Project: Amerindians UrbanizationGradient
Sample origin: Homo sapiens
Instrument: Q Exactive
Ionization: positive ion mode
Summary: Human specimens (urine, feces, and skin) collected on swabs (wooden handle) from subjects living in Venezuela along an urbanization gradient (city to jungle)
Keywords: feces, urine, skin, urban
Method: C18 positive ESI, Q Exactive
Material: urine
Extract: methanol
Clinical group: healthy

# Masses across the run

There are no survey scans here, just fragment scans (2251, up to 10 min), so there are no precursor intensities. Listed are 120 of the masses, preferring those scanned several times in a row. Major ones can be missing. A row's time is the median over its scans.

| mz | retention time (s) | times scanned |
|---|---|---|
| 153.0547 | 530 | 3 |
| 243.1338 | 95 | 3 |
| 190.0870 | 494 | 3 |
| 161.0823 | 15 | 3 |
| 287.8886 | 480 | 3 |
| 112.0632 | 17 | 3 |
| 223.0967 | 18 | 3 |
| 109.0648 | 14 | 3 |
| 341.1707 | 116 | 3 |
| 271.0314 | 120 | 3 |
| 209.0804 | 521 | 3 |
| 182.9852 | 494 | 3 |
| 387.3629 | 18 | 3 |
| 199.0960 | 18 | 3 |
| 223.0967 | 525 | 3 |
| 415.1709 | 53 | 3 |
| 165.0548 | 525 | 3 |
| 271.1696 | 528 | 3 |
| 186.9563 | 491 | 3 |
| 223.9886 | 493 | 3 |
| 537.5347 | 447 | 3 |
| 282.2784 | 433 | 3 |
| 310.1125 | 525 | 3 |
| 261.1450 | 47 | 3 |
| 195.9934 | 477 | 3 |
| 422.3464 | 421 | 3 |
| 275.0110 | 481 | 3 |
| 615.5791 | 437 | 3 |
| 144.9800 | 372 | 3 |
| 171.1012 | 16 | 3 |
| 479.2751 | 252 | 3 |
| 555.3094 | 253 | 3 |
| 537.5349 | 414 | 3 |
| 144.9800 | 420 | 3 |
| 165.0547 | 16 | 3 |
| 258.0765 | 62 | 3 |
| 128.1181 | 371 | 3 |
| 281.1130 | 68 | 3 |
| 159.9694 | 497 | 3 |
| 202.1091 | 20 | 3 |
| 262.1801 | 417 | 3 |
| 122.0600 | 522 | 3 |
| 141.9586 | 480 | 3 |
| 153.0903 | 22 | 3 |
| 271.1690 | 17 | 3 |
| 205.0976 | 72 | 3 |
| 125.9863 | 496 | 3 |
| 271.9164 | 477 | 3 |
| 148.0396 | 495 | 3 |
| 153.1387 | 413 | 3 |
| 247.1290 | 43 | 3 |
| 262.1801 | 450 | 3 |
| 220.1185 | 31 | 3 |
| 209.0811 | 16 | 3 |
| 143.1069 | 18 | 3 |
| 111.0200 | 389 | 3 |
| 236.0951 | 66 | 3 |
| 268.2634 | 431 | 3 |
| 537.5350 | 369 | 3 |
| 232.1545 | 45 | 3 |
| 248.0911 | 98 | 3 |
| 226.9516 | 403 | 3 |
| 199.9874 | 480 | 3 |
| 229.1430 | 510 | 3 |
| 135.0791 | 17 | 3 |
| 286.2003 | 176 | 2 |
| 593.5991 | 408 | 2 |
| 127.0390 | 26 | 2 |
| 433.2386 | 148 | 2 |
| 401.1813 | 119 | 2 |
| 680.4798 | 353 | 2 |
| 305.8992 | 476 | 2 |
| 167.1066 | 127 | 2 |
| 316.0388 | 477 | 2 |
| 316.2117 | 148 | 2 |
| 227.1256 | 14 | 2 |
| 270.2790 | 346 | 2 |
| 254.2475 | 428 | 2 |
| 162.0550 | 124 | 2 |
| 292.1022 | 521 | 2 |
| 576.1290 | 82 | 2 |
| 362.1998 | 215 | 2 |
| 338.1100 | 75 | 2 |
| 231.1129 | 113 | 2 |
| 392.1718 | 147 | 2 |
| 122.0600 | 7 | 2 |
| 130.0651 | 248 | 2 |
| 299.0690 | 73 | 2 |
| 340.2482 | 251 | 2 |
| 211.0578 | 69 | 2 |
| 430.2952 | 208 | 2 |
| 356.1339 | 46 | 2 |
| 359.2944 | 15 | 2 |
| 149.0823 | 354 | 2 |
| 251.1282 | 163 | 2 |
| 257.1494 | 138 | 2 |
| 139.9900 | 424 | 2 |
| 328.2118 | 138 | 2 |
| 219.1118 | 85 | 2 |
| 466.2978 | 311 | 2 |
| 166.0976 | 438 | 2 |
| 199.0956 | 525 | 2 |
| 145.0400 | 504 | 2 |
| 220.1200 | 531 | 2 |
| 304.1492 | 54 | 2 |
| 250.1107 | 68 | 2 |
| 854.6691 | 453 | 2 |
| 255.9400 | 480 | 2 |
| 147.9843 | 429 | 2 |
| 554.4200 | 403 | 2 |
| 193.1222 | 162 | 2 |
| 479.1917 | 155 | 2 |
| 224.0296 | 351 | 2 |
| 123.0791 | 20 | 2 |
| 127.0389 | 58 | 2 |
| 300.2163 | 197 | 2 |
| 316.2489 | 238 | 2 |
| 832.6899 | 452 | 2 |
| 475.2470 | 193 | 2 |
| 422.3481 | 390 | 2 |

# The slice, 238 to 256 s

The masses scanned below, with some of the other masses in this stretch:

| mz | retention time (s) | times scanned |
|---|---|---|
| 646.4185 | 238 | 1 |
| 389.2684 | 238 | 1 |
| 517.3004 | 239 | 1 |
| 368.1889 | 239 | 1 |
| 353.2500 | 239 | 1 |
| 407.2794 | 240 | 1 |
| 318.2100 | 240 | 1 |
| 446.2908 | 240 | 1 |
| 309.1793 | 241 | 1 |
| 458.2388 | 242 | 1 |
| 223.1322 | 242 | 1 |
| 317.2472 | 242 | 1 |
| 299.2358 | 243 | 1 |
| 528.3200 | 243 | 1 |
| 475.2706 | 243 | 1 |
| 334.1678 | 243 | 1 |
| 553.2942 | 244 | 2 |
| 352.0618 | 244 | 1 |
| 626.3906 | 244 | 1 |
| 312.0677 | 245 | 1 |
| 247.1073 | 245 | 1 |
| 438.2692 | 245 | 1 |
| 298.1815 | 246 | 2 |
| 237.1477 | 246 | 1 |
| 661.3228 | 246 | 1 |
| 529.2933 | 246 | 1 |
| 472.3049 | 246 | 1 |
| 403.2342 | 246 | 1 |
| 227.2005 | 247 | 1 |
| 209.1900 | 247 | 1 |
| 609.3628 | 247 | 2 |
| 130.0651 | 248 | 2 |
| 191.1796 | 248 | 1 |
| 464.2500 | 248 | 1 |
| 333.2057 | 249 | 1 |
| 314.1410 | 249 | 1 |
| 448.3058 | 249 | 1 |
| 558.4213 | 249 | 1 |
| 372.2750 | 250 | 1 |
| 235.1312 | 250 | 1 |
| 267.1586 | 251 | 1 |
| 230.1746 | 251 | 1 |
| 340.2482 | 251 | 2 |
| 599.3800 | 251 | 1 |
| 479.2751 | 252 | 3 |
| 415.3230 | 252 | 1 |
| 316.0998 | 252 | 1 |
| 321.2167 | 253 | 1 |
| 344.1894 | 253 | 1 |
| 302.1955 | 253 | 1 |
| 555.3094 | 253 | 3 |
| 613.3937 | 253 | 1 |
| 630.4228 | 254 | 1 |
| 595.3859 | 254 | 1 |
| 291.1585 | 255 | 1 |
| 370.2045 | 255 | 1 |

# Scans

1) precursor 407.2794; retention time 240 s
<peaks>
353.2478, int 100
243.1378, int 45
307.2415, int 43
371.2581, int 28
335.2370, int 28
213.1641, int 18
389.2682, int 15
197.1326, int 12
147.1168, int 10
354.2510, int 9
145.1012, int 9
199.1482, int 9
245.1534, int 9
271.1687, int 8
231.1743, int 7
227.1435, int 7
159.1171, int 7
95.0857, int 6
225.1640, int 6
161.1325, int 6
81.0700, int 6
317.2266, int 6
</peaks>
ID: C24H38O5, seen as [M+H]+. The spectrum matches 3-alpha-7-beta-12-keto, CC(CCC(=O)O)C1CCC2C3C(O)CC4CC(O)CCC4(C)C3CC(=O)C12C (MSI level 2). Class: Steroids and steroid derivatives.
Peak formulas, by exact mass:
81.0700 C6H9+
95.0857 C7H11+
145.1012 C11H13+
147.1168 C11H15+
159.1171 C12H15+
161.1325 C12H17+
197.1326 C15H17+
199.1482 C15H19+
213.1641 C16H21+
231.1743 C16H23O+
245.1534 C16H21O2+
307.2415 C23H31+
317.2266 C24H29+
335.2370 C24H31O+
353.2478 C24H33O2+
371.2581 C24H35O3+
389.2682 C24H37O4+

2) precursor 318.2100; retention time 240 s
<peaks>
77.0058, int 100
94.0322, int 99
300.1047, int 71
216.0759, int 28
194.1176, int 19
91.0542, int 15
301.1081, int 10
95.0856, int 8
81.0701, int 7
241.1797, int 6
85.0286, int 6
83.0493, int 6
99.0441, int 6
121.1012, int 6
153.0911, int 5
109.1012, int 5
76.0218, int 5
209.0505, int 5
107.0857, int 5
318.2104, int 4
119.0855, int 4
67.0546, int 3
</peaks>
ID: Composition C16H32NO3S+; not identified further. Confidence 0.96.
Peak formulas, by exact mass:
76.0218 C2H6NS+
77.0058 C2H5OS+
81.0701 C6H9+
83.0493 C5H7O+
85.0286 C4H5O2+
91.0542 C7H7+
94.0322 C2H8NOS+
95.0856 C7H11+
99.0441 C5H7O2+
107.0857 C8H11+
109.1012 C8H13+
121.1012 C9H13+
153.0911 C9H13O2+
241.1797 C14H25O3+
318.2104 C16H32NO3S+ precursor

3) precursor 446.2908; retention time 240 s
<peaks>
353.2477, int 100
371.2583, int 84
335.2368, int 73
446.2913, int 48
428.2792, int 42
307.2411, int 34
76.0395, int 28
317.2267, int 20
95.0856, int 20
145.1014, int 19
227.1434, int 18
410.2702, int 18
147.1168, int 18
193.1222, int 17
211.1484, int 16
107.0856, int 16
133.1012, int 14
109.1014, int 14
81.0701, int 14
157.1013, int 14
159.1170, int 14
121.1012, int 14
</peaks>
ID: Level 3: related to the [M+H-H2O]+ ion of glycohyocholic acid, CC(CCC(=O)NCC(=O)O)C1CCC2C3C(O)C(O)C4CC(O)CCC4(C)C3CCC12C, with -H2 (-2.0157 Da). Ion formula C26H40NO5+. The link is tentative.
Peak formulas, by exact mass:
76.0395 C2H6NO2+
81.0701 C6H9+
95.0856 C7H11+
107.0856 C8H11+
109.1014 C8H13+
121.1012 C9H13+
133.1012 C10H13+
145.1014 C11H13+
147.1168 C11H15+
157.1013 C12H13+
159.1170 C12H15+
211.1484 C16H19+
227.1434 C16H19O+
307.2411 C23H31+
317.2267 C24H29+
335.2368 C24H31O+
353.2477 C24H33O2+
371.2583 C24H35O3+
410.2702 C26H36NO3+
428.2792 C26H38NO4+
446.2913 C26H40NO5+ precursor

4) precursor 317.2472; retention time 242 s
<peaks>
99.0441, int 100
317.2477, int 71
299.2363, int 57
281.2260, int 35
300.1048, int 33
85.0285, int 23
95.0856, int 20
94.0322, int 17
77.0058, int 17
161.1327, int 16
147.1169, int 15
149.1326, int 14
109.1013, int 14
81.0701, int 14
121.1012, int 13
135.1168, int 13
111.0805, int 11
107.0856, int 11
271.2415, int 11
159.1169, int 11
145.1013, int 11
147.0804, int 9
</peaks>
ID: Composition C21H33O2+; not identified further. Confidence 1.00.
Peak formulas, by exact mass:
81.0701 C6H9+
85.0285 C4H5O2+
95.0856 C7H11+
99.0441 C5H7O2+
107.0856 C8H11+
109.1013 C8H13+
111.0805 C7H11O+
121.1012 C9H13+
135.1168 C10H15+
145.1013 C11H13+
147.0804 C10H11O+
147.1169 C11H15+
149.1326 C11H17+
159.1169 C12H15+
161.1327 C12H17+
271.2415 C20H31+
281.2260 C21H29+
299.2363 C21H31O+
317.2477 C21H33O2+ precursor

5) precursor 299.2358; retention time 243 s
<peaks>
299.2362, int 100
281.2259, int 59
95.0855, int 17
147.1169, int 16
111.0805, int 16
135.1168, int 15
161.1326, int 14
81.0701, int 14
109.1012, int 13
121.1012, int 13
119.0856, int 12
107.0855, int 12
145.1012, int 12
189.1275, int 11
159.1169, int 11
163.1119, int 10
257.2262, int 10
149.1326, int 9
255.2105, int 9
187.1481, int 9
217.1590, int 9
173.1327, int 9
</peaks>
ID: Composition C21H31O+; not identified further. Confidence 1.00. Likely class: Steroids and steroid derivatives.
Peak formulas, by exact mass:
81.0701 C6H9+
95.0855 C7H11+
107.0855 C8H11+
109.1012 C8H13+
111.0805 C7H11O+
119.0856 C9H11+
121.1012 C9H13+
135.1168 C10H15+
145.1012 C11H13+
147.1169 C11H15+
149.1326 C11H17+
159.1169 C12H15+
161.1326 C12H17+
163.1119 C11H15O+
173.1327 C13H17+
187.1481 C14H19+
189.1275 C13H17O+
217.1590 C15H21O+
255.2105 C19H27+
257.2262 C19H29+
281.2259 C21H29+
299.2362 C21H31O+ precursor

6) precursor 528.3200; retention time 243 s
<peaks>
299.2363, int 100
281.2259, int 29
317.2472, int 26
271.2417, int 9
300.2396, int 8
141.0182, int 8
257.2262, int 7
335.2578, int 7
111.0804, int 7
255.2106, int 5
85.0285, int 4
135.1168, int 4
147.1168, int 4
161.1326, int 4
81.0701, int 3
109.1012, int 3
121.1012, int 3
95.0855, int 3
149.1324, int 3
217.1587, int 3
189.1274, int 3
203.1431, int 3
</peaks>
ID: Likely formula C27H42O9 ([M+NH4]+, ion C27H46NO9+). Confidence 0.93. Likely class: Steroids and steroid derivatives.
Peak formulas, by exact mass:
85.0285 C4H5O2+
111.0804 C7H11O+
135.1168 C10H15+
141.0182 C6H5O4+
147.1168 C11H15+
255.2106 C19H27+
257.2262 C19H29+
271.2417 C20H31+
281.2259 C21H29+
299.2363 C21H31O+
317.2472 C21H33O2+
335.2578 C21H35O3+

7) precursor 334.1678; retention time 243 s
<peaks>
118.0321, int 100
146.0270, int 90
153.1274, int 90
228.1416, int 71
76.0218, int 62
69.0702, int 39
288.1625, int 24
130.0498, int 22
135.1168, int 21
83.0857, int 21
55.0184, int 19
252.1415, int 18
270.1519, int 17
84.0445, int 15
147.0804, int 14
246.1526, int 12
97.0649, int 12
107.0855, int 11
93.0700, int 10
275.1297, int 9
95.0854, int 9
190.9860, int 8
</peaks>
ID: Likely formula C15H27NO5S ([M+H]+, ion C15H28NO5S+). Confidence 0.99. Likely class: Carboxylic acids and derivatives.
Candidates for C15H27NO5S [M+H]+, with the chance of each:
0.11 CCCCCCCC(CC(=O)O)SCC(NC(C)=O)C(=O)O (in silico)
0.04 CCCCCCCC(O)CC(=O)SCC(NC(C)=O)C(=O)O (in silico)
0.85 something else
Peak formulas, by exact mass:
55.0184 C3H3O+
69.0702 C5H9+
76.0218 C2H6NS+
83.0857 C6H11+
84.0445 C4H6NO+
93.0700 C7H9+
95.0854 C7H11+
97.0649 C6H9O+
107.0855 C8H11+
118.0321 C4H8NOS+
130.0498 C5H8NO3+
135.1168 C10H15+
146.0270 C5H8NO2S+
147.0804 C10H11O+
153.1274 C10H17O+
228.1416 C12H22NOS+
246.1526 C12H24NO2S+
252.1415 C14H22NOS+
270.1519 C14H24NO2S+
288.1625 C14H26NO3S+

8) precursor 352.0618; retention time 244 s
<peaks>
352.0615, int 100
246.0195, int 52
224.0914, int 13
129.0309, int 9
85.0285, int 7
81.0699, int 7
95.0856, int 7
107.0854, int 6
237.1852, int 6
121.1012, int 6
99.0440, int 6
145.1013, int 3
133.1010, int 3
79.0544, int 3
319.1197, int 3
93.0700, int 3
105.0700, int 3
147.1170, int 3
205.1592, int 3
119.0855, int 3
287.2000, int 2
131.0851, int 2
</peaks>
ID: By mass alone: 145.1013 C11H13+, 133.1010 C10H13+, 121.1012 C9H13+, 107.0854 C8H11+, 105.0700 C8H9+, 99.0440 C5H7O2+, 95.0856 C7H11+, 93.0700 C7H9+, 85.0285 C4H5O2+, 81.0699 C6H9+, 79.0544 C6H7+.

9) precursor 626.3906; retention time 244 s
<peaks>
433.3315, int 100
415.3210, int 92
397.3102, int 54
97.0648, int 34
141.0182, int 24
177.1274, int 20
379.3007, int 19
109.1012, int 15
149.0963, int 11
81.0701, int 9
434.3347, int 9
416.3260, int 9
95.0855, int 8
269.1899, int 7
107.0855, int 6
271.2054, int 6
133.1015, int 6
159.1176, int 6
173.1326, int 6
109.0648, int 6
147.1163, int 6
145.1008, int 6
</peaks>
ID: Likely formula C33H52O10 ([M+NH4]+, ion C33H56NO10+). Confidence 0.93. Likely class: Steroids and steroid derivatives.
Peak formulas, by exact mass:
81.0701 C6H9+
95.0855 C7H11+
97.0648 C6H9O+
107.0855 C8H11+
109.0648 C7H9O+
109.1012 C8H13+
133.1015 C10H13+
141.0182 C6H5O4+
145.1008 C11H13+
147.1163 C11H15+
149.0963 C10H13O+
159.1176 C12H15+
173.1326 C13H17+
177.1274 C12H17O+
269.1899 C19H25O+
271.2054 C19H27O+
397.3102 C27H41O2+
415.3210 C27H43O3+
433.3315 C27H45O4+

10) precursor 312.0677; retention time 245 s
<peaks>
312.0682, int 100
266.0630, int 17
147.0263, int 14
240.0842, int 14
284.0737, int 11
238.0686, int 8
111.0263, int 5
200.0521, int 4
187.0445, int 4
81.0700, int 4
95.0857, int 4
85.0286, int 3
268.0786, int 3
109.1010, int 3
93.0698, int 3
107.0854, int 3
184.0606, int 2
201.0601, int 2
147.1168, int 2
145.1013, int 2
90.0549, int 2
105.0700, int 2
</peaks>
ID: Formula candidates: C17H14NO3S+ 0.23; C11H15NNaO8+ 0.22. Neutral losses: CO to 284.0737, CO2 to 268.0786, CH2O2 to 266.0630, C2H2O3 to 238.0686. By mass alone: 109.1010 C8H13+, 107.0854 C8H11+, 105.0700 C8H9+, 95.0857 C7H11+, 93.0698 C7H9+, 90.0549 C3H8NO2+, 85.0286 C4H5O2+, 81.0700 C6H9+.

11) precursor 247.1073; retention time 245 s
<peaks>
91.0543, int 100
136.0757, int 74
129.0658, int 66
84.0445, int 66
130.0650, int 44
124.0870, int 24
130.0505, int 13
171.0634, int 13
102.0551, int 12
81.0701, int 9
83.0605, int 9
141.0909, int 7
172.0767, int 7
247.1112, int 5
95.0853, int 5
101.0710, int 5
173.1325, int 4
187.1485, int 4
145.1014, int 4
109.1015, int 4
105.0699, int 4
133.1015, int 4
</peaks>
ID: Likely formula C13H14N2O3 ([M+H]+, ion C13H15N2O3+). Confidence 0.87. Likely class: Carboxylic acids and derivatives.
Candidates, with the chance of each:
0.42 Antineoplaston A10, O=C1CCC(NC(=O)Cc2ccccc2)C(=O)N1 as [M+H]+
0.39 Phenylacetylglutamine, NC(=O)CCC(NC(=O)Cc1ccccc1)C(=O)O as [M+H-H2O]+
0.19 something else
Peak formulas, by exact mass:
81.0701 C6H9+
83.0605 C4H7N2+
84.0445 C4H6NO+
91.0543 C7H7+
95.0853 C7H11+
101.0710 C4H9N2O+
102.0551 C4H8NO2+
129.0658 C5H9N2O2+
130.0505 C5H8NO3+
130.0650 C9H8N+
136.0757 C8H10NO+
172.0767 C11H10NO+

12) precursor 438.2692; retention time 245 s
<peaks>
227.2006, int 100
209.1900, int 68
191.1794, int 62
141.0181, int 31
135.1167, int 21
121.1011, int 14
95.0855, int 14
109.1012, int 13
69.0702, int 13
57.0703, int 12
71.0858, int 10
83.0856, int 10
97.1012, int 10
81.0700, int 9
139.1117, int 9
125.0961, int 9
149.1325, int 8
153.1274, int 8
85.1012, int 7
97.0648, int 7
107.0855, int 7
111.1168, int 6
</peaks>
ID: Likely formula C20H36O9 ([M+NH4]+, ion C20H40NO9+). Confidence 0.99. Likely class: Fatty Acyls.
Peak formulas, by exact mass:
57.0703 C4H9+
69.0702 C5H9+
71.0858 C5H11+
81.0700 C6H9+
83.0856 C6H11+
85.1012 C6H13+
95.0855 C7H11+
97.0648 C6H9O+
97.1012 C7H13+
107.0855 C8H11+
109.1012 C8H13+
111.1168 C8H15+
121.1011 C9H13+
125.0961 C8H13O+
135.1167 C10H15+
139.1117 C9H15O+
141.0181 C6H5O4+
149.1325 C11H17+
153.1274 C10H17O+
191.1794 C14H23+
209.1900 C14H25O+
227.2006 C14H27O2+

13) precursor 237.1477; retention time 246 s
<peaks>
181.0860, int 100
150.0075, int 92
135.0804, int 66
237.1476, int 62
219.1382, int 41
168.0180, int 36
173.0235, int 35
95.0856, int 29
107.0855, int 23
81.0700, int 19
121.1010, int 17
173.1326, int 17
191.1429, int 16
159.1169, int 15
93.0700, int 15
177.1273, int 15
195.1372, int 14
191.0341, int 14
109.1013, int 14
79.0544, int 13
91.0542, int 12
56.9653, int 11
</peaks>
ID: Composition C14H21O3+; not identified further. Confidence 1.00.
Peak formulas, by exact mass:
79.0544 C6H7+
81.0700 C6H9+
91.0542 C7H7+
93.0700 C7H9+
95.0856 C7H11+
107.0855 C8H11+
109.1013 C8H13+
121.1010 C9H13+
135.0804 C9H11O+
159.1169 C12H15+
173.1326 C13H17+
177.1273 C12H17O+
181.0860 C10H13O3+
191.1429 C13H19O+
195.1372 C12H19O2+
219.1382 C14H19O2+
237.1476 C14H21O3+ precursor

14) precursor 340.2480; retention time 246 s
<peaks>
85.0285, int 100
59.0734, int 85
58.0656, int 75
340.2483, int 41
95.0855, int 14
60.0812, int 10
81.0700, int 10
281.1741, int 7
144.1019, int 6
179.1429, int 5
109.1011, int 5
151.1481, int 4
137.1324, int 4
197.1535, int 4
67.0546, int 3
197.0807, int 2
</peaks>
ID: CAR 12:2, C19H33NO4, [M+H]+; acylcarnitine by its class-specific fragments. The chain is known only by its carbons and double bonds.
Peak formulas, by exact mass:
58.0656 C3H8N+
60.0812 C3H10N+
81.0700 C6H9+
85.0285 C4H5O2+
95.0855 C7H11+
109.1011 C8H13+
144.1019 C7H14NO2+
179.1429 C12H19O+
281.1741 C16H25O4+
340.2483 C19H34NO4+ precursor

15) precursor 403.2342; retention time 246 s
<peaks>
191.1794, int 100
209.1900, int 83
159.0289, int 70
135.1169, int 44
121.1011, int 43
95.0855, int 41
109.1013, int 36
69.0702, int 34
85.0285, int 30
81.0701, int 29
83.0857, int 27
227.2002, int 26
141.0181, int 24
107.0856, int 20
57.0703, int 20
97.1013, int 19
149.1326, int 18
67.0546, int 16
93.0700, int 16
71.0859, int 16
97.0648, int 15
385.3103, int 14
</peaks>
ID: Composition C20H35O8+; not identified further. Confidence 0.97.
Peak formulas, by exact mass:
57.0703 C4H9+
67.0546 C5H7+
69.0702 C5H9+
71.0859 C5H11+
81.0701 C6H9+
83.0857 C6H11+
85.0285 C4H5O2+
93.0700 C7H9+
95.0855 C7H11+
97.0648 C6H9O+
97.1013 C7H13+
107.0856 C8H11+
109.1013 C8H13+
121.1011 C9H13+
135.1169 C10H15+
141.0181 C6H5O4+
149.1326 C11H17+
159.0289 C6H7O5+
191.1794 C14H23+
209.1900 C14H25O+
227.2002 C14H27O2+

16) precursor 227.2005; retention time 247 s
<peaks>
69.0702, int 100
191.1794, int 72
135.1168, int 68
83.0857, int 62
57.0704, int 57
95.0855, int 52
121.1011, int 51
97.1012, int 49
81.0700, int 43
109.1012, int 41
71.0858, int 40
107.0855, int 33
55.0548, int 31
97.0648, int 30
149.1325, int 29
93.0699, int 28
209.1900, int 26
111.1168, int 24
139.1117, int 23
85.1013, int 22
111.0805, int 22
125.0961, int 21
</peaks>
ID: Composition C14H27O2+; not identified further. Confidence 1.00.
Peak formulas, by exact mass:
55.0548 C4H7+
57.0704 C4H9+
69.0702 C5H9+
71.0858 C5H11+
81.0700 C6H9+
83.0857 C6H11+
85.1013 C6H13+
93.0699 C7H9+
95.0855 C7H11+
97.0648 C6H9O+
97.1012 C7H13+
107.0855 C8H11+
109.1012 C8H13+
111.0805 C7H11O+
111.1168 C8H15+
121.1011 C9H13+
125.0961 C8H13O+
139.1117 C9H15O+
149.1325 C11H17+
191.1794 C14H23+
209.1900 C14H25O+

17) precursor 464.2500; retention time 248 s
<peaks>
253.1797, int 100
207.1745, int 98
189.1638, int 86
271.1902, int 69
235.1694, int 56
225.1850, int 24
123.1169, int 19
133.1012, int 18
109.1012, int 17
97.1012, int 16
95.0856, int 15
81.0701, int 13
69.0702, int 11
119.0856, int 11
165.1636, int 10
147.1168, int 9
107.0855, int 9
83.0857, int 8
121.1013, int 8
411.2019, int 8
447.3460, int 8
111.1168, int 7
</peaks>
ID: Likely formula C21H34O10 ([M+NH4]+, ion C21H38NO10+). Confidence 0.95.
Peak formulas, by exact mass:
69.0702 C5H9+
81.0701 C6H9+
83.0857 C6H11+
95.0856 C7H11+
97.1012 C7H13+
107.0855 C8H11+
109.1012 C8H13+
111.1168 C8H15+
119.0856 C9H11+
121.1013 C9H13+
123.1169 C9H15+
133.1012 C10H13+
147.1168 C11H15+
165.1636 C12H21+
189.1638 C14H21+
207.1745 C14H23O+
225.1850 C14H25O2+
235.1694 C15H23O2+
253.1797 C15H25O3+
271.1902 C15H27O4+
411.2019 C21H31O8+

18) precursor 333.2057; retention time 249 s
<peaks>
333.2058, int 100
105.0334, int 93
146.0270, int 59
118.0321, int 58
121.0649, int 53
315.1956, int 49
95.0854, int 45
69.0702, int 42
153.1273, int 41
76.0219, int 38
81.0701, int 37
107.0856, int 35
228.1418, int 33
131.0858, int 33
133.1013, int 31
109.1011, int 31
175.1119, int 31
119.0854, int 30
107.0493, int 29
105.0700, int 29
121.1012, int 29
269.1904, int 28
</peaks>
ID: Composition C20H29O4+; not identified further. Confidence 1.00.
Peak formulas, by exact mass:
69.0702 C5H9+
81.0701 C6H9+
95.0854 C7H11+
105.0334 C7H5O+
105.0700 C8H9+
107.0493 C7H7O+
107.0856 C8H11+
109.1011 C8H13+
119.0854 C9H11+
121.0649 C8H9O+
121.1012 C9H13+
131.0858 C10H11+
133.1013 C10H13+
153.1273 C10H17O+
175.1119 C12H15O+
269.1904 C19H25O+
315.1956 C20H27O3+
333.2058 C20H29O4+ precursor

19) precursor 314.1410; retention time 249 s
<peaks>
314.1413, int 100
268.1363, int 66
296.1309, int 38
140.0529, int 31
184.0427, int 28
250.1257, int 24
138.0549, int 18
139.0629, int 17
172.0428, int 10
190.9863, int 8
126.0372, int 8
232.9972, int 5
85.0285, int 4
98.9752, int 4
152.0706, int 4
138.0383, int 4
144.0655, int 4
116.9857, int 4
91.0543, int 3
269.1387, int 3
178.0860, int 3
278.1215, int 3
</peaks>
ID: Ion formula probably C15H24NO4S+. Confidence 0.70.
Peak formulas, by exact mass:
85.0285 C4H5O2+
91.0543 C7H7+
98.9752 H3O4S+
126.0372 C6H8NS+
138.0549 C7H8NO2+
139.0629 C7H9NO2+•
140.0529 C7H10NS+
144.0655 C6H10NO3+
152.0706 C8H10NO2+
172.0428 C7H10NO2S+
178.0860 C10H12NO2+
184.0427 C8H10NO2S+
250.1257 C14H20NOS+
268.1363 C14H22NO2S+
278.1215 C15H20NO2S+
296.1309 C15H22NO3S+
314.1413 C15H24NO4S+ precursor

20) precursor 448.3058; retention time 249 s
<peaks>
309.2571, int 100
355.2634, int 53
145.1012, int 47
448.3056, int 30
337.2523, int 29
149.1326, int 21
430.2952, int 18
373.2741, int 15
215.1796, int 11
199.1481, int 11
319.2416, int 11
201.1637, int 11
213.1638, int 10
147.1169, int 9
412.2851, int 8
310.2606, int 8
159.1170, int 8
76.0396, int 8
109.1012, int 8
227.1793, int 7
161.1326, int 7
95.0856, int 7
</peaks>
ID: Composition C26H42NO5+; not identified further. Confidence 1.00. Likely class: Steroids and steroid derivatives.
Peak formulas, by exact mass:
76.0396 C2H6NO2+
95.0856 C7H11+
109.1012 C8H13+
145.1012 C11H13+
147.1169 C11H15+
149.1326 C11H17+
159.1170 C12H15+
161.1326 C12H17+
199.1481 C15H19+
201.1637 C15H21+
213.1638 C16H21+
215.1796 C16H23+
227.1793 C17H23+
309.2571 C23H33+
319.2416 C24H31+
337.2523 C24H33O+
355.2634 C24H35O2+
373.2741 C24H37O3+
412.2851 C26H38NO3+
430.2952 C26H40NO4+
448.3056 C26H42NO5+ precursor

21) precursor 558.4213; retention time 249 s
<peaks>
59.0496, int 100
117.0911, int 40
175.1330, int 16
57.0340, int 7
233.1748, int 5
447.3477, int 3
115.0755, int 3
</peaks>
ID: [M+NH4]+ of C27H56O10: PPG (9), CC(O)COC(C)COC(C)COC(C)COC(C)COC(C)COC(C)COC(C)COC(C)CO. Confidence 0.97. Likely class: Organooxygen compounds.
Candidates for C27H56O10 [M+NH4]+, with the chance of each:
0.97 PPG (9), CC(O)COC(C)COC(C)COC(C)COC(C)COC(C)COC(C)COC(C)COC(C)CO
0.03 something else
Peak formulas, by exact mass:
57.0340 C3H5O+
59.0496 C3H7O+
117.0911 C6H13O2+
175.1330 C9H19O3+
233.1748 C12H25O4+

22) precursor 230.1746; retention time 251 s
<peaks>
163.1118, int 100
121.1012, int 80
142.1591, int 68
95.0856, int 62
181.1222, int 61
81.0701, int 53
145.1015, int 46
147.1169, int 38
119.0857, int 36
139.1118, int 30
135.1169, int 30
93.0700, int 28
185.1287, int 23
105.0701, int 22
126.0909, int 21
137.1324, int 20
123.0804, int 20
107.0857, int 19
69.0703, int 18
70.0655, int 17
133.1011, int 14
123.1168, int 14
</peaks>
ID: Composition C12H24NO3+; not identified further. Confidence 1.00.
Peak formulas, by exact mass:
69.0703 C5H9+
81.0701 C6H9+
93.0700 C7H9+
95.0856 C7H11+
105.0701 C8H9+
107.0857 C8H11+
119.0857 C9H11+
121.1012 C9H13+
123.0804 C8H11O+
123.1168 C9H15+
133.1011 C10H13+
135.1169 C10H15+
137.1324 C10H17+
139.1118 C9H15O+
145.1015 C11H13+
147.1169 C11H15+
163.1118 C11H15O+
181.1222 C11H17O2+

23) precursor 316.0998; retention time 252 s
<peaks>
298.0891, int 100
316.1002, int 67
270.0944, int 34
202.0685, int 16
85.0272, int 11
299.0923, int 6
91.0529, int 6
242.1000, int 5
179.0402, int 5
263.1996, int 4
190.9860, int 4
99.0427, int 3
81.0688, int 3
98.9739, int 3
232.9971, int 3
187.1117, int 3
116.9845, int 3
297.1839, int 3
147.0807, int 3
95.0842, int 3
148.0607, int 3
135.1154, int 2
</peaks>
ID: Likely formula C17H17NO3S ([M+H]+, ion C17H18NO3S+). Confidence 0.90.
Peak formulas, by exact mass:
202.0685 C12H12NS+
242.1000 C15H16NS+
270.0944 C16H16NOS+
298.0891 C17H16NO2S+
316.1002 C17H18NO3S+ precursor

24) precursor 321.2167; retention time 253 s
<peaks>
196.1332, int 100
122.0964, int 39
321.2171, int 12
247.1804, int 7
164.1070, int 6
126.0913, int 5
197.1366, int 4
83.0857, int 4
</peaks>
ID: Likely formula C18H28N2O3 ([M+H]+, ion C18H29N2O3+). Confidence 0.86.
Peak formulas, by exact mass:
122.0964 C8H12N+
126.0913 C7H12NO+
164.1070 C10H14NO+
196.1332 C11H18NO2+
247.1804 C15H23N2O+
321.2171 C18H29N2O3+ precursor

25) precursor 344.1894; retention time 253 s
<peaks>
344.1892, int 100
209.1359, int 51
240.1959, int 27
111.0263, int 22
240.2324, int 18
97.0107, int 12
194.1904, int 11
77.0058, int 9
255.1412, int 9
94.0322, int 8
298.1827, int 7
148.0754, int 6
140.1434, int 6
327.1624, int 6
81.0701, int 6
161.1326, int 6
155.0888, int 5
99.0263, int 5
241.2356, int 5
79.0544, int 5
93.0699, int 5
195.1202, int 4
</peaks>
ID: Composition C17H30NO4S+; not identified further. Confidence 0.92. Likely class: Carboxylic acids and derivatives.
Peak formulas, by exact mass:
77.0058 C2H5OS+
79.0544 C6H7+
81.0701 C6H9+
93.0699 C7H9+
94.0322 C2H8NOS+
97.0107 C5H5S+
99.0263 C5H7S+
111.0263 C6H7S+
140.1434 C9H18N+
148.0754 C9H10NO+
155.0888 C9H15S+
161.1326 C12H17+
194.1904 C13H24N+
195.1202 C12H19S+
209.1359 C13H21S+
240.1959 C14H26NO2+
240.2324 C15H30NO+
255.1412 C14H23O2S+
298.1827 C16H28NO2S+
327.1624 C17H27O4S+
344.1892 C17H30NO4S+ precursor

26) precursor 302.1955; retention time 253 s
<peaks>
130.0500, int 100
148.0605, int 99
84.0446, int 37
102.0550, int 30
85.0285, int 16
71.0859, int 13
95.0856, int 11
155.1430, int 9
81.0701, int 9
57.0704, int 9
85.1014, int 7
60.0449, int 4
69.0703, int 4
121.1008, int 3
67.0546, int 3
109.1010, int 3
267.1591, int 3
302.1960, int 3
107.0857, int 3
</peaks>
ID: Neutral formula C15H27NO5 ([M+H]+); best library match Glu-C10:0, SMILES CCCCCCCCCC(=O)NC(CCC(=O)O)C(=O)O.
Peak formulas, by exact mass:
57.0704 C4H9+ from *CCCC
67.0546 C5H7+
69.0703 C5H9+
71.0859 C5H11+ from *CCCCC
81.0701 C6H9+
84.0446 C4H6NO+
85.1014 C6H13+ from *CCCCCC
95.0856 C7H11+
102.0550 C4H8NO2+
130.0500 C5H8NO3+
148.0605 C5H10NO4+ from *NC(CCC(=O)O)C(=O)O
155.1430 C10H19O+ from *C(=O)CCCCCCCCC
302.1960 C15H28NO5+ precursor

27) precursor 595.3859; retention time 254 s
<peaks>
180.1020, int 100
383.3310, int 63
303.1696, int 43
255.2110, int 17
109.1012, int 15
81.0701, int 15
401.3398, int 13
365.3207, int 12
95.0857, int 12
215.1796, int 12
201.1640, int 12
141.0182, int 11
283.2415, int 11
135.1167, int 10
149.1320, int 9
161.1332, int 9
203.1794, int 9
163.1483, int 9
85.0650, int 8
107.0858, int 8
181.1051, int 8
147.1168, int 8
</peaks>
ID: Composition C33H55O9+; not identified further. Confidence 0.94. Likely class: Steroids and steroid derivatives. This scan alone may not settle the call.
Peak formulas, by exact mass:
81.0701 C6H9+
85.0650 C5H9O+
95.0857 C7H11+
107.0858 C8H11+
109.1012 C8H13+
135.1167 C10H15+
141.0182 C6H5O4+
147.1168 C11H15+
149.1320 C11H17+
161.1332 C12H17+
163.1483 C12H19+
201.1640 C15H21+
203.1794 C15H23+
215.1796 C16H23+
255.2110 C19H27+
283.2415 C21H31+
365.3207 C27H41+
383.3310 C27H43O+
401.3398 C27H45O2+

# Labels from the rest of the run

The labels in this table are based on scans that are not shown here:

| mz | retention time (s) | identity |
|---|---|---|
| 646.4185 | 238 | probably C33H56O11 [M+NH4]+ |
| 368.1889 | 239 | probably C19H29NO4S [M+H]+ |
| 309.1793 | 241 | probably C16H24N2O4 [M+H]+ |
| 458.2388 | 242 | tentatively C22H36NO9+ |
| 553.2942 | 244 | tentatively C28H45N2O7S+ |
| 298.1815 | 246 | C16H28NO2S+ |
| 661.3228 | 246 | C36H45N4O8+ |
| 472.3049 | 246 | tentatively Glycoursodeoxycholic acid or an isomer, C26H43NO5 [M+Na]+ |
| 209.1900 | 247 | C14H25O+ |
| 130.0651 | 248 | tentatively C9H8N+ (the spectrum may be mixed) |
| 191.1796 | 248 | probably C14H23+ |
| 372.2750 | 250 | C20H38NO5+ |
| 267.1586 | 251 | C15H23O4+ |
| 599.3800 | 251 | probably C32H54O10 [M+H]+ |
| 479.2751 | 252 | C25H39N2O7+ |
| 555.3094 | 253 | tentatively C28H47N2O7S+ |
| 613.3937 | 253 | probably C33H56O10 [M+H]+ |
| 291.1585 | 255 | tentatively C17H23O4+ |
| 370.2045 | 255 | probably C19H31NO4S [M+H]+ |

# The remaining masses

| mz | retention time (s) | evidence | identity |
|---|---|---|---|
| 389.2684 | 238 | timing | probably [M+H-H2O]+ of the molecule that gives 407.2794 (putatively 3-alpha-7-beta-12-keto) |
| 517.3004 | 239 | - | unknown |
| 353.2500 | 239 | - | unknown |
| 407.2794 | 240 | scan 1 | putatively 3-alpha-7-beta-12-keto, C24H38O5 [M+H]+ |
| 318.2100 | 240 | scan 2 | C16H32NO3S+ |
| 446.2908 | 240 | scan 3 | C26H40NO5+ |
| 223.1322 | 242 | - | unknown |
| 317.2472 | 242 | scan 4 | C21H33O2+ |
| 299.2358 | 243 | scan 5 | C21H31O+ |
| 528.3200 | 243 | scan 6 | probably C27H42O9 [M+NH4]+ |
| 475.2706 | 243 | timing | probably [M+H-2H2O]+ of the molecule that gives 528.3200 (C27H42O9) |
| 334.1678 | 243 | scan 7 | probably C15H27NO5S [M+H]+ |
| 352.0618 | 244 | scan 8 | unknown |
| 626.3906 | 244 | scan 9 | probably C33H52O10 [M+NH4]+ |
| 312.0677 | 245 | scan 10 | unknown |
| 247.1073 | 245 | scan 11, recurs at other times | probably C13H14N2O3 [M+H]+ (perhaps background, or a peak's tail) |
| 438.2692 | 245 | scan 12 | probably C20H36O9 [M+NH4]+ |
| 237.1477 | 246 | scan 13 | C14H21O3+ |
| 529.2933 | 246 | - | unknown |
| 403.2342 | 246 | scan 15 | C20H35O8+ |
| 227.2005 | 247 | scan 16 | C14H27O2+ |
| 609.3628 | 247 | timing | probably [M+H]+ of the molecule that gives 626.3906 (C33H52O10) |
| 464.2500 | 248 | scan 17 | probably C21H34O10 [M+NH4]+ |
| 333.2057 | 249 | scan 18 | C20H29O4+ |
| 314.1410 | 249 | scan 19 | tentatively C15H24NO4S+ |
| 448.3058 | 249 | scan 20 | C26H42NO5+ |
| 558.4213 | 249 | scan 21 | PPG (9), C27H56O10 [M+NH4]+, usually a lab contaminant |
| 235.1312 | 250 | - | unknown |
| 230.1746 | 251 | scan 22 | C12H24NO3+ |
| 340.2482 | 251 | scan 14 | CAR 12:2, C19H33NO4 [M+H]+ |
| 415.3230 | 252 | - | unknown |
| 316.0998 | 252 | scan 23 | probably C17H17NO3S [M+H]+ |
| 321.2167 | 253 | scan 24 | probably C18H28N2O3 [M+H]+ |
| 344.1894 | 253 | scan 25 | C17H30NO4S+ |
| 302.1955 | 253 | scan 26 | putatively Glu-C10:0, C15H27NO5 [M+H]+ |
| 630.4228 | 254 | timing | probably [M+NH4]+ of the molecule that gives 613.3937 (C33H56O10) |
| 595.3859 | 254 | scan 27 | probably C33H55O9+ |

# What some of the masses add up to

- At 240 s, 2 masses probably come from one molecule, putatively 3-alpha-7-beta-12-keto (C24H38O5): 407.2794 [M+H]+ and 389.2684 [M+H-H2O]+.
- At 243 s, 2 masses probably come from one molecule, C27H42O9: 528.3200 [M+NH4]+ and 475.2706 [M+H-2H2O]+.
- At 244 s, 2 masses probably come from one molecule, C33H52O10: 626.3906 [M+NH4]+ and 609.3628 [M+H]+.
- At 253 s, 2 masses probably come from one molecule, C33H56O10: 613.3937 [M+H]+ and 630.4228 [M+NH4]+.